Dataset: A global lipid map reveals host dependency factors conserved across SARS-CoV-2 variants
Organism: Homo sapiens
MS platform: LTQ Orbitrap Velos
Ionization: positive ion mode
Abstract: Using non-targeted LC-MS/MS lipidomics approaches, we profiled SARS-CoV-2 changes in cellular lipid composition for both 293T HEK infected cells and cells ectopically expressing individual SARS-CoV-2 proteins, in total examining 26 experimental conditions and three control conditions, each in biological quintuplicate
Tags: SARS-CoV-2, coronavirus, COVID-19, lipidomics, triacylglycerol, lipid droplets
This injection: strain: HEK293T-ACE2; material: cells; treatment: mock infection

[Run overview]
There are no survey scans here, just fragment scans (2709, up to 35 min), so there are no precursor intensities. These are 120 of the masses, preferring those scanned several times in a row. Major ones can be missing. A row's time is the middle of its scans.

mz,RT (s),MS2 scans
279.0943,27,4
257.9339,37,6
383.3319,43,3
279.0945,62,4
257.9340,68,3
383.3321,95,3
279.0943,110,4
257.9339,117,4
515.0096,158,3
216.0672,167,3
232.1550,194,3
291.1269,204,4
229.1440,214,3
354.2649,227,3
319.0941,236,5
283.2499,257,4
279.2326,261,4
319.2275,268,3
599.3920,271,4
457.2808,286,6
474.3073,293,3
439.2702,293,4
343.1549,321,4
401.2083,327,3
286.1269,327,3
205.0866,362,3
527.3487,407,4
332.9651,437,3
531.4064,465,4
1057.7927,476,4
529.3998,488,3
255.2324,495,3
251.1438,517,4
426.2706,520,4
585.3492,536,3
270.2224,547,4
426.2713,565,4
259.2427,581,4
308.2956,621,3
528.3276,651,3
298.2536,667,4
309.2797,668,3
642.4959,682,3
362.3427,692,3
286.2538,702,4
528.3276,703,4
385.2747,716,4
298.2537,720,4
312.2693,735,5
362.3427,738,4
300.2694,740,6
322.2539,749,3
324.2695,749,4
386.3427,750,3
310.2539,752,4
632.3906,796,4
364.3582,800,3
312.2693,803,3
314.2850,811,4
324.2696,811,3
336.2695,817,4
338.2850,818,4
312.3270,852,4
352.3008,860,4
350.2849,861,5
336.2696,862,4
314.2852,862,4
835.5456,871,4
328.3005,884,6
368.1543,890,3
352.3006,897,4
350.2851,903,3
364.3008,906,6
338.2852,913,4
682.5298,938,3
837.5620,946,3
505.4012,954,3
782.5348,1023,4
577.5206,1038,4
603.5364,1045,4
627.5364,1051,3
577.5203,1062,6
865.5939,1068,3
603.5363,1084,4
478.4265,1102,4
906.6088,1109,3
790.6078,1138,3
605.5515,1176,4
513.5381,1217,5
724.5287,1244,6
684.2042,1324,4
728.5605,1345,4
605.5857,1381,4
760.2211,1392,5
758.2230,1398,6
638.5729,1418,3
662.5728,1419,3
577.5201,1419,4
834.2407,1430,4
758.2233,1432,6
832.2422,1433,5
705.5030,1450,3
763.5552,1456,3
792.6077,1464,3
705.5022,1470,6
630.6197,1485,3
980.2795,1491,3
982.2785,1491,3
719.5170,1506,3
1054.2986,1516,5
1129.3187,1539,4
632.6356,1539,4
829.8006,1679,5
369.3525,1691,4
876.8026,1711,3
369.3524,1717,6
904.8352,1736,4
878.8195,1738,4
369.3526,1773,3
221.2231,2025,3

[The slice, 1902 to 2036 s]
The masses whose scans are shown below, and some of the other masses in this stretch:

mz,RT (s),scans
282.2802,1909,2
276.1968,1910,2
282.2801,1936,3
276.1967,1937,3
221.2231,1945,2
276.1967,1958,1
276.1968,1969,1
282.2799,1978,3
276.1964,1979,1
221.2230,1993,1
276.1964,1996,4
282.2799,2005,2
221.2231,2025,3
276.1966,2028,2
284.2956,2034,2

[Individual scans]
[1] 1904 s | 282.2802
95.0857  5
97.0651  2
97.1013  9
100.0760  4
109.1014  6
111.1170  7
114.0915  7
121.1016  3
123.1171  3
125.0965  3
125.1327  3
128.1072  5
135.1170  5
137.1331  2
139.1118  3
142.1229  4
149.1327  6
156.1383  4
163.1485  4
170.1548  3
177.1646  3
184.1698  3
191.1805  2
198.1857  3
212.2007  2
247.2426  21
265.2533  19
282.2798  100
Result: Peaks explained: 265.2533 C18H33O+, 247.2426 C18H31+. [M+H]+ of FA 18:1 amide, C18H35NO; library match, given at the level the spectrum supports.

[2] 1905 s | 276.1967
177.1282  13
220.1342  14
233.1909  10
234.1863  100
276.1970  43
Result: Fragments: 234.1863 C15H24NO+, 233.1909 C16H25O+, 220.1342 C13H18NO2+, 177.1282 C12H17O+. Ion formula C17H26NO2+; adduct and structure open.

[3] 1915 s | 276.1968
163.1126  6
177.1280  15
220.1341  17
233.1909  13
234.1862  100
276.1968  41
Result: Fragment formulas: 234.1862 C15H24NO+, 233.1909 C16H25O+, 220.1341 C13H18NO2+, 177.1280 C12H17O+, 163.1126 C11H15O+. Ion formula C17H26NO2+; adduct and structure open.

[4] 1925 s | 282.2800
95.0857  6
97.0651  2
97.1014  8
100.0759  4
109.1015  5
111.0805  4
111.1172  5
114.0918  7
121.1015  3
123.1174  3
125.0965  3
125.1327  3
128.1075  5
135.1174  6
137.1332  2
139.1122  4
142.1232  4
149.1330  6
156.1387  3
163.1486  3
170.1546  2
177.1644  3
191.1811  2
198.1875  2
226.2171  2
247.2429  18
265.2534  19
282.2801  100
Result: Fragments: 265.2534 C18H33O+, 247.2429 C18H31+, 114.0918 C6H12NO+, 97.1014 C7H13+. Lipid FA 18:1 amide (C18H35NO, [M+H]+), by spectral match.

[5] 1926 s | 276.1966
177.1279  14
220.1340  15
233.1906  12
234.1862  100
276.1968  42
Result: Peaks explained: 234.1862 C15H24NO+, 220.1340 C13H18NO2+. Ion formula C17H26NO2+; adduct and structure open.

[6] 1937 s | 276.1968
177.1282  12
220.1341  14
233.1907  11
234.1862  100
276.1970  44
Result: Assigned product ions: 234.1862 C15H24NO+, 220.1341 C13H18NO2+, 177.1282 C12H17O+. Ion formula C17H26NO2+; adduct and structure open.

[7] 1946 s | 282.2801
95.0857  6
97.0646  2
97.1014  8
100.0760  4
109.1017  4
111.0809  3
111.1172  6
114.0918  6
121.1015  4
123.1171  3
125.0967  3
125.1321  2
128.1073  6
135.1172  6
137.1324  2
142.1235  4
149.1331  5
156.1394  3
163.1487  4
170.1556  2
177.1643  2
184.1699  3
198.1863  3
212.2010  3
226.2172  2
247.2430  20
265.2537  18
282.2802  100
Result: Peaks explained: 265.2537 C18H33O+, 247.2430 C18H31+, 135.1172 C10H15+, 111.1172 C8H15+, 97.1014 C7H13+, 95.0857 C7H11+. FA 18:1 amide, C18H35NO, [M+H]+ (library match). Class: fatty acid amide.

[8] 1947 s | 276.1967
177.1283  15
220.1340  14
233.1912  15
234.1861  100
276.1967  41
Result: Fragment formulas: 234.1861 C15H24NO+, 233.1912 C16H25O+, 220.1340 C13H18NO2+, 177.1283 C12H17O+. Ion formula C17H26NO2+; adduct and structure open.

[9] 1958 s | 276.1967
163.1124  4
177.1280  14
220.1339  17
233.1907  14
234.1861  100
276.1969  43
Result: Assigned ions: 234.1861 C15H24NO+, 233.1907 C16H25O+, 220.1339 C13H18NO2+, 177.1280 C12H17O+, 163.1124 C11H15O+. Ion formula C17H26NO2+; adduct and structure open.

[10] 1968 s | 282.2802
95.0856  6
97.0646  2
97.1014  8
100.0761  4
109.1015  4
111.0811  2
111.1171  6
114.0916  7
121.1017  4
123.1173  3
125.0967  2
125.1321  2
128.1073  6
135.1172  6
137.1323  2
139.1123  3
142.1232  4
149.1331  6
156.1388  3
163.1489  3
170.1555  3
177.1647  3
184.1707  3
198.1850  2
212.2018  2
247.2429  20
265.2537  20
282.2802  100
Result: Peaks explained: 265.2537 C18H33O+, 247.2429 C18H31+, 114.0916 C6H12NO+, 97.1014 C7H13+. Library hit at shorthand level: FA 18:1 amide | C18H35NO | [M+H]+.

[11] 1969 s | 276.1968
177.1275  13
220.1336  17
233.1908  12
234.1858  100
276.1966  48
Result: Assigned product ions: 234.1858 C15H24NO+, 220.1336 C13H18NO2+. Ion formula C17H26NO2+; adduct and structure open.

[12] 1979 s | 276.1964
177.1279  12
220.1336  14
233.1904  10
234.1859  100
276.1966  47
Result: Fragment formulas: 234.1859 C15H24NO+, 233.1904 C16H25O+, 220.1336 C13H18NO2+, 177.1279 C12H17O+. Ion formula C17H26NO2+; adduct and structure open.

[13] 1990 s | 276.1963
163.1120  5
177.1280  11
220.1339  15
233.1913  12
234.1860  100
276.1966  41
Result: Fragments: 234.1860 C15H24NO+, 233.1913 C16H25O+, 220.1339 C13H18NO2+, 177.1280 C12H17O+, 163.1120 C11H15O+. Ion formula C17H26NO2+; adduct and structure open.

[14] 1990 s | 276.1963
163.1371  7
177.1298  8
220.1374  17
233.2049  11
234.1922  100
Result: Best ion formula, uncertain: C17H26NO2+. This scan alone may not settle the call. Some main peaks are unassigned, so the spectrum may be mixed.

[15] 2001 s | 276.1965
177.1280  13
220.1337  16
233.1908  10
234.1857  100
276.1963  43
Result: Assigned product ions: 234.1857 C15H24NO+, 220.1337 C13H18NO2+. Ion formula C17H26NO2+; adduct and structure open.

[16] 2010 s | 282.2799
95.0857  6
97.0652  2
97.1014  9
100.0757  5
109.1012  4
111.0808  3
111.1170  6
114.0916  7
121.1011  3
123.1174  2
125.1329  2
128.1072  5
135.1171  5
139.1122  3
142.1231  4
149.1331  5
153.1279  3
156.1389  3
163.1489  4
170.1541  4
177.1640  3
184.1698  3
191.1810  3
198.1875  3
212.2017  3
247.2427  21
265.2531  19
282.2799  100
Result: Assigned ions: 265.2531 C18H33O+, 247.2427 C18H31+. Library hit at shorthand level: FA 18:1 amide | C18H35NO | [M+H]+. Class: fatty acid amide.

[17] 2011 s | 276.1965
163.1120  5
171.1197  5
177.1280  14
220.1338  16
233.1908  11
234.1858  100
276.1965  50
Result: Fragments: 234.1858 C15H24NO+, 233.1908 C16H25O+, 220.1338 C13H18NO2+, 177.1280 C12H17O+. Ion formula C17H26NO2+; adduct and structure open.

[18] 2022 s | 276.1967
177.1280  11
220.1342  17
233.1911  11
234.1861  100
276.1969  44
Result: Peaks explained: 234.1861 C15H24NO+, 233.1911 C16H25O+, 220.1342 C13H18NO2+, 177.1280 C12H17O+. Ion formula C17H26NO2+; adduct and structure open.

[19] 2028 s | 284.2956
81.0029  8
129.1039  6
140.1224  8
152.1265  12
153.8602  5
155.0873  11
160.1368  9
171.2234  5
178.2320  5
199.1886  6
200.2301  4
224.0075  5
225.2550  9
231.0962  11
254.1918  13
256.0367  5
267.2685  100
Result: Ion formula C18H38NO+; adduct and structure open.

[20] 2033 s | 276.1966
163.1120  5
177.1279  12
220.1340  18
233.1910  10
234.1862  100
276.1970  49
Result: Assigned product ions: 234.1862 C15H24NO+, 233.1910 C16H25O+, 220.1340 C13H18NO2+, 177.1279 C12H17O+, 163.1120 C11H15O+. Ion formula C17H26NO2+; adduct and structure open.

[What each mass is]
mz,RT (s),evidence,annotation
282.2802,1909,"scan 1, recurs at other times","putatively FA 18:1 amide, C18H35NO [M+H]+, usually a lab contaminant (perhaps background, or a peak's tail)"
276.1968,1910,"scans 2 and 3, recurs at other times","C17H26NO2+ (perhaps background, or a peak's tail)"
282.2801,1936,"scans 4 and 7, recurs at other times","putatively FA 18:1 amide, C18H35NO [M+H]+, usually a lab contaminant (perhaps background, or a peak's tail)"
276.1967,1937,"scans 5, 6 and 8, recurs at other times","C17H26NO2+ (perhaps background, or a peak's tail)"
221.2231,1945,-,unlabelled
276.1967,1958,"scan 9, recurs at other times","C17H26NO2+ (perhaps background, or a peak's tail)"
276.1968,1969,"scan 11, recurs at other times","C17H26NO2+ (perhaps background, or a peak's tail)"
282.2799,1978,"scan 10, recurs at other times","putatively FA 18:1 amide, C18H35NO [M+H]+, usually a lab contaminant (perhaps background, or a peak's tail)"
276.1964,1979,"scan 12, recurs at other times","C17H26NO2+ (perhaps background, or a peak's tail)"
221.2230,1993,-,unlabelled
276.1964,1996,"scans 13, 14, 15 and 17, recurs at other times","C17H26NO2+ (perhaps background, or a peak's tail)"
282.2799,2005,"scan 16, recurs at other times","putatively FA 18:1 amide, C18H35NO [M+H]+, usually a lab contaminant (perhaps background, or a peak's tail)"
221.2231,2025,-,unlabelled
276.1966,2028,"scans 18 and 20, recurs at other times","C17H26NO2+ (perhaps background, or a peak's tail)"
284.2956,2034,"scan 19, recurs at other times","C18H38NO+ (perhaps background, or a peak's tail)"